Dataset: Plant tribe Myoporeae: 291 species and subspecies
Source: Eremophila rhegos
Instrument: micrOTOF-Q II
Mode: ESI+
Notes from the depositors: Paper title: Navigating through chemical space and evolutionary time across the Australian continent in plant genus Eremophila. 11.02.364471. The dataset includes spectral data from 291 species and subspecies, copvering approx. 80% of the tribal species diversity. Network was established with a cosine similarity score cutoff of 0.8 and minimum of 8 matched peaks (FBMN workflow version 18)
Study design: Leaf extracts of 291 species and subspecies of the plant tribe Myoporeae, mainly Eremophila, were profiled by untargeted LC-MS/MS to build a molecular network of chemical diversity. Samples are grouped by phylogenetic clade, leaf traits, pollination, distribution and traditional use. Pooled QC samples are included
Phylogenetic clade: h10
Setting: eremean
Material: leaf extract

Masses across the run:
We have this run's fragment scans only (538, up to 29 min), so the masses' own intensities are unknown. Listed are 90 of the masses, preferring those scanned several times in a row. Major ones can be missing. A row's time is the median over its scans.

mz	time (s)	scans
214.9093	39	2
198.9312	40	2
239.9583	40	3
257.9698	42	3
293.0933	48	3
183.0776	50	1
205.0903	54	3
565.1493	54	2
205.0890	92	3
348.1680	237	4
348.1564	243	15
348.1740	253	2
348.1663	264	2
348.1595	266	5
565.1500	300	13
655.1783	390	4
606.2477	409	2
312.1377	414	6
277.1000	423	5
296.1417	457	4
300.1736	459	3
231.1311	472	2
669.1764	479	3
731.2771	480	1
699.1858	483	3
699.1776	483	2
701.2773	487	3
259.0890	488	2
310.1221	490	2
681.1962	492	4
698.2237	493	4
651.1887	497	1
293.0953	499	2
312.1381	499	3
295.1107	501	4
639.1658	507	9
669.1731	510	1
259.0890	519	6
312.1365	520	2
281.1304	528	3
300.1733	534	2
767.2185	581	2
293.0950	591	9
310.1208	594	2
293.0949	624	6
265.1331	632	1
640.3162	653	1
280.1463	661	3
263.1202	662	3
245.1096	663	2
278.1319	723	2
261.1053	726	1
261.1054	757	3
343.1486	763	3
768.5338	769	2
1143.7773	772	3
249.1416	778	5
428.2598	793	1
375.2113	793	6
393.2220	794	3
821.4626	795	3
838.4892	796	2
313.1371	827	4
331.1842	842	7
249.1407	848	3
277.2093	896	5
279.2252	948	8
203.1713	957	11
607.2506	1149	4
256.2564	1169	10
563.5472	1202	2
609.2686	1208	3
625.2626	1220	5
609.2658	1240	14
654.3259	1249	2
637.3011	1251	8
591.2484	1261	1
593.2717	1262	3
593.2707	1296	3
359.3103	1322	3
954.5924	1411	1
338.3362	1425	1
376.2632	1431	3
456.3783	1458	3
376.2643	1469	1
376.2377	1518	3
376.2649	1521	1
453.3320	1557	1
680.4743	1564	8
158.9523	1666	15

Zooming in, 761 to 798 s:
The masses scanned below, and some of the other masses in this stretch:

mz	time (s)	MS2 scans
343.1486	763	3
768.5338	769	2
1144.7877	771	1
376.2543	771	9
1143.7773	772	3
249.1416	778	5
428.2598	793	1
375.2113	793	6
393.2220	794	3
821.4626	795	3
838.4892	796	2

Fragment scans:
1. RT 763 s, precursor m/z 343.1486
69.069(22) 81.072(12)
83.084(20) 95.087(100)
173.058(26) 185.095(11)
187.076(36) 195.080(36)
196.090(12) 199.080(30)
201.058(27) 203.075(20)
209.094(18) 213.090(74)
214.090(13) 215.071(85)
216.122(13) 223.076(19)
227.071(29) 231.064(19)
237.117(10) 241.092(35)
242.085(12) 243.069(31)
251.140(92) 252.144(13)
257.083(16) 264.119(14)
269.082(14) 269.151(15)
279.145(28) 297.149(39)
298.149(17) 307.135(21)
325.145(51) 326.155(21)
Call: Best ion formula, uncertain: C15H23N2O7+. This spectrum alone may not be enough to confirm it. Estimated probability 0.51.
Peak formulas, by exact mass:
  69.069 = C5H9+
  83.084 = C6H11+
  95.087 = C7H11+
  173.058 = C11H9O2+
  185.095 = C13H13O+
  187.076 = C12H11O2+
  195.080 = C14H11O+
  199.080 = C6H15O7+
  209.094 = C10H13N2O3+
  213.090 = C14H13O2+
  214.090 = C6H16NO7+
  215.071 = C13H11O3+
  216.122 = C10H18NO4+
  227.071 = C14H11O3+
  231.064 = C13H11O4+
  251.140 = C13H19N2O3+ loss of C2H4O4
  269.151 = C13H21N2O4+ loss of C2H2O3

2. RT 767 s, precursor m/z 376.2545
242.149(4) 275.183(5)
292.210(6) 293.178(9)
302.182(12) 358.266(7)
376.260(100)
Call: [M+H]+ of C21H33N3O3; best candidate, uncertain: CC(C)(C)C(=O)Nc1cc(NC(=O)C(C)(C)C)cc(NC(=O)C(C)(C)C)c1. This scan alone may not settle the call. Estimated probability 0.56.
Peak formulas, by exact mass:
  242.149 = C11H20N3O3+
  302.182 = C17H24N3O2+ loss of C4H10O
  376.260 = C21H34N3O3+ precursor
Chance of each structure for C21H33N3O3 [M+H]+:
  CC(C)(C)C(=O)Nc1cc(NC(=O)C(C)(C)C)cc(NC(=O)C(C)(C)C)c1, p=0.56
  not listed, p=0.44

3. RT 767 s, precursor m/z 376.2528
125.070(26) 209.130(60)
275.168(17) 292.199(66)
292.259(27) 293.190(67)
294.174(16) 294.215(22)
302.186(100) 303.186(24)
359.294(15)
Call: Best ion formula, uncertain: C21H34N3O3+. Estimated probability 0.63.
Peak formulas, by exact mass:
  125.070 = C6H9N2O+
  209.130 = C11H17N2O2+
  292.199 = C16H26N3O2+ loss of C5H8O
  294.215 = C16H28N3O2+ loss of C5H6O
  302.186 = C17H24N3O2+ loss of C4H10O
Chance of each structure for C21H33N3O3 [M+H]+:
  CC(C)(C)C(=O)Nc1cc(NC(=O)C(C)(C)C)cc(NC(=O)C(C)(C)C)c1, p=0.43
  CC(C)CC(=O)Nc1cc(NC(=O)C(C)(C)C)cc(NC(=O)C(C)(C)C)c1, p=0.04
  not listed, p=0.53

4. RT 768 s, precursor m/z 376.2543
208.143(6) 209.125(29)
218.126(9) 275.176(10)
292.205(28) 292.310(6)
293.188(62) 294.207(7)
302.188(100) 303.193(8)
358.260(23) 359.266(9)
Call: Best ion formula, uncertain: C21H34N3O3+.

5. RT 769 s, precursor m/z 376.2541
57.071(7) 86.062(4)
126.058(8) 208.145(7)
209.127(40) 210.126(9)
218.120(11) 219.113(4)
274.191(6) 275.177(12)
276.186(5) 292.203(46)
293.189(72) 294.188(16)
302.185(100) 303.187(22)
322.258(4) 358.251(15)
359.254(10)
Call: [M+H]+ of C21H33N3O3, probably CC(C)(C)C(=O)Nc1cc(NC(=O)C(C)(C)C)cc(NC(=O)C(C)(C)C)c1. Estimated probability 0.75.
Peak formulas, by exact mass:
  57.071 = C4H9+ (*C(C)(C)C)
  86.062 = C4H8NO+
  208.145 = C11H18N3O+
  209.127 = C11H17N2O2+
  218.120 = C13H16NO2+
  274.191 = C16H24N3O+
  275.177 = C16H23N2O2+ (*c1cc(NC(=O)C(C)(C)C)cc(NC(=O)C(C)(C)C)c1)
  294.188 = C20H24NO+
  302.185 = C17H24N3O2+ loss of C4H10O
  358.251 = C21H32N3O2+ loss of H2O
Chance of each structure for C21H33N3O3 [M+H]+:
  CC(C)(C)C(=O)Nc1cc(NC(=O)C(C)(C)C)cc(NC(=O)C(C)(C)C)c1, p=0.75
  not listed, p=0.25

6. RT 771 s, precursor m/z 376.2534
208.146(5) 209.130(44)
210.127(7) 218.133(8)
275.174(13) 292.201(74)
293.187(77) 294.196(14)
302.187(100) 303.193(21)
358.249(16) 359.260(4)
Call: Best ion formula, uncertain: C21H34N3O3+. Estimated probability 0.63.
Peak formulas, by exact mass:
  209.130 = C11H17N2O2+
  275.174 = C16H23N2O2+
  292.201 = C16H26N3O2+ loss of C5H8O
  294.196 = C19H24N3+
  302.187 = C17H24N3O2+ loss of C4H10O
  358.249 = C21H32N3O2+ loss of H2O
Chance of each structure for C21H33N3O3 [M+H]+:
  CC(C)(C)C(=O)Nc1cc(NC(=O)C(C)(C)C)cc(NC(=O)C(C)(C)C)c1, p=0.43
  CC(C)CC(=O)Nc1cc(NC(=O)C(C)(C)C)cc(NC(=O)C(C)(C)C)c1, p=0.04
  not listed, p=0.53

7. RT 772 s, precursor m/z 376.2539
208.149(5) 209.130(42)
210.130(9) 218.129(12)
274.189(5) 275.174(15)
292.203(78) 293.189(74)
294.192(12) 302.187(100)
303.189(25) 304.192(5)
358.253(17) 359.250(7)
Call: [M+H]+ of C21H33N3O3, probably CC(C)(C)C(=O)Nc1cc(NC(=O)C(C)(C)C)cc(NC(=O)C(C)(C)C)c1. Estimated probability 0.75.
Peak formulas, by exact mass:
  209.130 = C11H17N2O2+
  218.129 = C12H16N3O+
  274.189 = C16H24N3O+
  275.174 = C16H23N2O2+ (*c1cc(NC(=O)C(C)(C)C)cc(NC(=O)C(C)(C)C)c1)
  302.187 = C17H24N3O2+ loss of C4H10O
Chance of each structure for C21H33N3O3 [M+H]+:
  CC(C)(C)C(=O)Nc1cc(NC(=O)C(C)(C)C)cc(NC(=O)C(C)(C)C)c1, p=0.75
  not listed, p=0.25

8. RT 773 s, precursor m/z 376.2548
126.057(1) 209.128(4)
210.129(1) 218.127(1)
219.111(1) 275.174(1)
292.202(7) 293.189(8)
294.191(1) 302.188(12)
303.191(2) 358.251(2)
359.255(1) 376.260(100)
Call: [M+H]+ of C21H33N3O3, probably CC(C)(C)C(=O)Nc1cc(NC(=O)C(C)(C)C)cc(NC(=O)C(C)(C)C)c1. Estimated probability 0.75. Class: Benzene and substituted derivatives.
Peak formulas, by exact mass:
  209.128 = C11H17N2O2+
  218.127 = C12H16N3O+
  219.111 = C12H15N2O2+
  275.174 = C16H23N2O2+ (*c1cc(NC(=O)C(C)(C)C)cc(NC(=O)C(C)(C)C)c1)
  302.188 = C17H24N3O2+ loss of C4H10O
  358.251 = C21H32N3O2+ loss of H2O
  376.260 = C21H34N3O3+ precursor
Chance of each structure for C21H33N3O3 [M+H]+:
  CC(C)(C)C(=O)Nc1cc(NC(=O)C(C)(C)C)cc(NC(=O)C(C)(C)C)c1, p=0.75
  not listed, p=0.25

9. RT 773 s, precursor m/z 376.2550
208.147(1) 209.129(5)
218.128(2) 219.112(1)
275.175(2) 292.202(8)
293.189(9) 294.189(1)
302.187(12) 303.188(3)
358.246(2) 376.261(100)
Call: [M+H]+ of C21H33N3O3, probably CC(C)(C)C(=O)Nc1cc(NC(=O)C(C)(C)C)cc(NC(=O)C(C)(C)C)c1. Estimated probability 0.76. Class: Benzene and substituted derivatives.
Peak formulas, by exact mass:
  209.129 = C11H17N2O2+
  218.128 = C12H16N3O+
  219.112 = C12H15N2O2+
  275.175 = C16H23N2O2+ (*c1cc(NC(=O)C(C)(C)C)cc(NC(=O)C(C)(C)C)c1)
  302.187 = C17H24N3O2+ loss of C4H10O
  358.246 = C21H32N3O2+ loss of H2O
  376.261 = C21H34N3O3+ precursor
Chance of each structure for C21H33N3O3 [M+H]+:
  CC(C)(C)C(=O)Nc1cc(NC(=O)C(C)(C)C)cc(NC(=O)C(C)(C)C)c1, p=0.76
  not listed, p=0.24

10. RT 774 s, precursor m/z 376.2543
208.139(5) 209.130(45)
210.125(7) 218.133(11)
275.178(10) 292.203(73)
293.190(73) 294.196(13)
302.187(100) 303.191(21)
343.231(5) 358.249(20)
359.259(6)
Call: Best ion formula, uncertain: C21H34N3O3+. Estimated probability 0.63.
Peak formulas, by exact mass:
  209.130 = C11H17N2O2+
  302.187 = C17H24N3O2+ loss of C4H10O
  358.249 = C21H32N3O2+ loss of H2O
Chance of each structure for C21H33N3O3 [M+H]+:
  CC(C)(C)C(=O)Nc1cc(NC(=O)C(C)(C)C)cc(NC(=O)C(C)(C)C)c1, p=0.43
  CC(C)CC(=O)Nc1cc(NC(=O)C(C)(C)C)cc(NC(=O)C(C)(C)C)c1, p=0.04
  not listed, p=0.53

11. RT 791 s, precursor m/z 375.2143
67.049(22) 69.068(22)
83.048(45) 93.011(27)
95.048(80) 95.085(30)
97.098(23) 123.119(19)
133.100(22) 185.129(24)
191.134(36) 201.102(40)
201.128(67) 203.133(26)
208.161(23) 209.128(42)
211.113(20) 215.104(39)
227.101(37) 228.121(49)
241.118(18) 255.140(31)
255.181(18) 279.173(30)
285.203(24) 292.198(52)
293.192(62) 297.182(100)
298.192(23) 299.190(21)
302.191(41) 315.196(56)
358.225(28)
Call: [M+H-2H2O]+ of C22H34O7; a weak lead is Forskolin, C=CC1(C)CC(=O)C2(O)C(C)(O1)C(OC(C)=O)C(O)C1C(C)(C)CCC(O)C12C or something close to it. Estimated probability 0.66. Class: Prenol lipids. This scan alone may not settle the call.
Peak formulas, by exact mass:
  69.068 = C5H9+
  83.048 = C5H7O+
  95.048 = C6H7O+
  95.085 = C7H11+
  133.100 = C10H13+
  201.128 = C14H17O+
  211.113 = C15H15O+
  215.104 = C14H15O2+
  255.140 = C17H19O2+
  279.173 = C20H23O+
  293.192 = C21H25O+
  297.182 = C20H25O2+ loss of C2H6O3
  315.196 = C20H27O3+ loss of C2H4O2
Chance of each structure:
  Forskolin, C=CC1(C)CC(=O)C2(O)C(C)(O1)C(OC(C)=O)C(O)C1C(C)(C)CCC(O)C12C as [M+H-2H2O]+, p=0.34
  C=CC1(C)CC(=O)C2(O)C(C)(O1)C(OC(C)=O)C=C1C(C)(C)CCC(O)C12C as [M+H-H2O]+, p=0.13
  Isoforskolin, C=CC1(C)CC(=O)C2(O)C(C)(O1)C(O)C(OC(C)=O)C1C(C)(C)CCC(O)C12C as [M+H-2H2O]+, p=0.10
  not listed, p=0.43

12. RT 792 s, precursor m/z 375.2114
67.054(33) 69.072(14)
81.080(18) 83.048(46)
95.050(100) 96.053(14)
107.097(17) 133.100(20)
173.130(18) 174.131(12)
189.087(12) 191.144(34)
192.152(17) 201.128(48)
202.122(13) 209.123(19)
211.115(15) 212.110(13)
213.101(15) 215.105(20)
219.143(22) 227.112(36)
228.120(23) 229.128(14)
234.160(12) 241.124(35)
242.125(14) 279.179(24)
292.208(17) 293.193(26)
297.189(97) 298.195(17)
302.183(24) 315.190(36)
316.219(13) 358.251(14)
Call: Ion formula C22H31O5+; adduct and structure open. This scan alone may not settle the call. Some main peaks are unassigned, so the spectrum may be mixed.

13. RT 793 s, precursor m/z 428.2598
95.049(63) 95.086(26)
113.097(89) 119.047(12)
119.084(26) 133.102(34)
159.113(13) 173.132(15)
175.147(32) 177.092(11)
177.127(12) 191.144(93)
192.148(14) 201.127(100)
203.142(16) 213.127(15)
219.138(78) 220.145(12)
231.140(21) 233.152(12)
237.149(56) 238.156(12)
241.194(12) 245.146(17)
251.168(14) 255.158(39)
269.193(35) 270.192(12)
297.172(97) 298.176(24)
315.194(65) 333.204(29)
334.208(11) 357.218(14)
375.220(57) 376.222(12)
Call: Comes out with scan 11, and together they fit one molecule, C22H34O7, as [M+H-2H2O]+ there and [M+NH4]+ here. The ion is then C22H38NO7+.
Peak formulas, by exact mass:
  95.049 = C6H7O+
  95.086 = C7H11+
  113.097 = C7H13O+
  119.084 = C9H11+
  133.102 = C10H13+
  173.132 = C13H17+
  175.147 = C13H19+
  177.092 = C11H13O2+
  177.127 = C12H17O+
  191.144 = C13H19O+
  201.127 = C14H17O+
  203.142 = C14H19O+
  213.127 = C15H17O+
  219.138 = C14H19O2+
  231.140 = C15H19O2+
  233.152 = C15H21O2+
  237.149 = C14H21O3+
  255.158 = C14H23O4+
  269.193 = C19H25O+
  315.194 = C20H27O3+
  333.204 = C20H29O4+
  375.220 = C22H31O5+ loss of 2 H2O + NH3

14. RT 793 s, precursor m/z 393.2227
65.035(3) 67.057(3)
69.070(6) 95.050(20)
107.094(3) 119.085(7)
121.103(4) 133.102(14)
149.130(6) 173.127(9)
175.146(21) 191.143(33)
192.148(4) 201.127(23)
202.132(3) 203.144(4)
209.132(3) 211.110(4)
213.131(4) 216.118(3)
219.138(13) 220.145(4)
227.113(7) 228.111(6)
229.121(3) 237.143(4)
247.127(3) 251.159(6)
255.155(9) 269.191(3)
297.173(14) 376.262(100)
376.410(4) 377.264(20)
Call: Best ion formula, uncertain: C22H33O6+. This ion alone may not settle the call. Estimated probability 0.68.
Peak formulas, by exact mass:
  69.070 = C5H9+
  95.050 = C6H7O+
  119.085 = C9H11+
  133.102 = C10H13+
  175.146 = C13H19+
  191.143 = C13H19O+
  201.127 = C14H17O+
  203.144 = C14H19O+
  211.110 = C15H15O+
  219.138 = C14H19O2+
  297.173 = C16H25O5+ loss of C6H8O

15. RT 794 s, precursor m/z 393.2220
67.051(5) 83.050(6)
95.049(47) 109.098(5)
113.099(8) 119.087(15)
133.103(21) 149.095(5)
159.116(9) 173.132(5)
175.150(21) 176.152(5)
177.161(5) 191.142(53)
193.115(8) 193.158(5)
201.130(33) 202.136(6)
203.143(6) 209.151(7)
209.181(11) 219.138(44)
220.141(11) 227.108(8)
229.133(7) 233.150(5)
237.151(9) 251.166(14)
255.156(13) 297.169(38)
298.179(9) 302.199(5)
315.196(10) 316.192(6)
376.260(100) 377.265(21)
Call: Best ion formula, uncertain: C22H33O6+. This ion alone may not settle the call. Estimated probability 0.79.
Peak formulas, by exact mass:
  83.050 = C5H7O+
  95.049 = C6H7O+
  119.087 = C9H11+
  133.103 = C10H13+
  149.095 = C10H13O+
  159.116 = C12H15+
  173.132 = C13H17+
  175.150 = C13H19+
  191.142 = C13H19O+
  193.158 = C13H21O+
  203.143 = C14H19O+
  209.151 = C13H21O2+
  219.138 = C14H19O2+
  237.151 = C14H21O3+
  251.166 = C15H23O3+
  255.156 = C14H23O4+
  297.169 = C16H25O5+ loss of C6H8O
  315.196 = C20H27O3+ loss of C2H6O3

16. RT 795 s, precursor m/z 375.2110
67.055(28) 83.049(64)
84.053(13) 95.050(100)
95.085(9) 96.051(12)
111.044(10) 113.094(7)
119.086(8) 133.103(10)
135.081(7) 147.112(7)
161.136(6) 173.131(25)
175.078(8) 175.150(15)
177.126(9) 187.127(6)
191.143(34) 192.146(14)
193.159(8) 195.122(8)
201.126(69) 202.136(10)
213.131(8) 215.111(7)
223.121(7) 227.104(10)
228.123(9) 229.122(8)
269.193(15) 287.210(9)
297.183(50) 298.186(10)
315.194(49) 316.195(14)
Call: Best ion formula, uncertain: C22H31O5+. May be an in-source fragment. Estimated probability 0.80.
Peak formulas, by exact mass:
  67.055 = C5H7+
  83.049 = C5H7O+
  95.050 = C6H7O+
  95.085 = C7H11+
  111.044 = C6H7O2+
  113.094 = C7H13O+
  119.086 = C9H11+
  133.103 = C10H13+
  135.081 = C9H11O+
  173.131 = C13H17+
  175.150 = C13H19+
  177.126 = C12H17O+
  191.143 = C13H19O+
  193.159 = C13H21O+
  195.122 = C8H19O5+
  201.126 = C14H17O+
  227.104 = C15H15O2+
  229.122 = C15H17O2+
  269.193 = C19H25O+
  297.183 = C20H25O2+ loss of C2H6O3
  315.194 = C20H27O3+ loss of C2H4O2

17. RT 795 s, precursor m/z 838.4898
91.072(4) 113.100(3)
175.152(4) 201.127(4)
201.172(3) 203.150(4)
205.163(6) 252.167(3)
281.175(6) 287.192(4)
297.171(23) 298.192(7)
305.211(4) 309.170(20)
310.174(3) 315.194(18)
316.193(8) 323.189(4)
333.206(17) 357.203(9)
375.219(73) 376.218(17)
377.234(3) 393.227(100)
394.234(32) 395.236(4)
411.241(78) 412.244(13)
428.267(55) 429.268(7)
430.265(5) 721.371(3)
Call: Appears at about the same time as scan 11, and the two masses fit one molecule, C22H34O7, as [M+H-2H2O]+ there and [2M+NH4]+ here. That would make the ion C44H72NO14+.
Peak formulas, by exact mass:
  281.175 = C16H25O4+
  297.171 = C16H25O5+
  309.170 = C17H25O5+
  315.194 = C20H27O3+
  316.193 = C19H26NO3+
  333.206 = C20H29O4+
  357.203 = C22H29O4+
  393.227 = C22H33O6+
  428.267 = C22H38NO7+
  430.265 = C18H40NO10+

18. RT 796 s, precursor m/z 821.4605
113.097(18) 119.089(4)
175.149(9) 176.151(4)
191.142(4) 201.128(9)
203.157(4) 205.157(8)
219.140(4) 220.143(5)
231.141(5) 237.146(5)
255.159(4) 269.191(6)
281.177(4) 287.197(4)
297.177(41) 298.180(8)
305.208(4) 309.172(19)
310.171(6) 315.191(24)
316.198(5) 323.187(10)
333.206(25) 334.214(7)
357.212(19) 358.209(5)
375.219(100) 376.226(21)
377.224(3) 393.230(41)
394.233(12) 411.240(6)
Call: Appears at about the same time as scan 11, and together they fit one molecule, C22H34O7, as [M+H-2H2O]+ there and [2M+H]+ here. So this ion is probably C44H69O14+.
Peak formulas, by exact mass:
  113.097 = C7H13O+
  175.149 = C13H19+
  201.128 = C14H17O+
  205.157 = C14H21O+
  219.140 = C14H19O2+
  237.146 = C14H21O3+
  269.191 = C19H25O+
  281.177 = C16H25O4+
  305.208 = C19H29O3+
  309.172 = C17H25O5+
  323.187 = C18H27O5+
  333.206 = C20H29O4+
  357.212 = C15H33O9+
  375.219 = C22H31O5+
  393.230 = C22H33O6+
  411.240 = C22H35O7+

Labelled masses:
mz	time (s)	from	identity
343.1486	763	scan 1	tentatively C15H23N2O7+
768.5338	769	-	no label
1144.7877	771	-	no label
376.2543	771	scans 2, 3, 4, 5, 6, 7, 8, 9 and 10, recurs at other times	likely CC(C)(C)C(=O)Nc1cc(NC(=O)C(C)(C)C)cc(NC(=O)C(C)(C)C)c1, C21H33N3O3 [M+H]+, usually a lab contaminant (perhaps background, or a peak's tail)
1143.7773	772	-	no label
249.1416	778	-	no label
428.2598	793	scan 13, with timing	probably [M+NH4]+ of the molecule that gives 375.2113 (tentatively Forskolin or an isomer)
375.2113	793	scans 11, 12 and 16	tentatively Forskolin or an isomer, C22H34O7 [M+H-2H2O]+
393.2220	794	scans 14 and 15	tentatively C22H33O6+
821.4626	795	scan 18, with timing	probably [2M+H]+ of the molecule that gives 375.2113 (tentatively Forskolin or an isomer)
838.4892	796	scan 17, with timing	probably [2M+NH4]+ of the molecule that gives 375.2113 (tentatively Forskolin or an isomer)

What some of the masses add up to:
- At 793 s, 4 masses probably come from one molecule, tentatively Forskolin or an isomer (C22H34O7): 375.2113 [M+H-2H2O]+, 428.2598 [M+NH4]+, 821.4626 [2M+H]+ and 838.4892 [2M+NH4]+.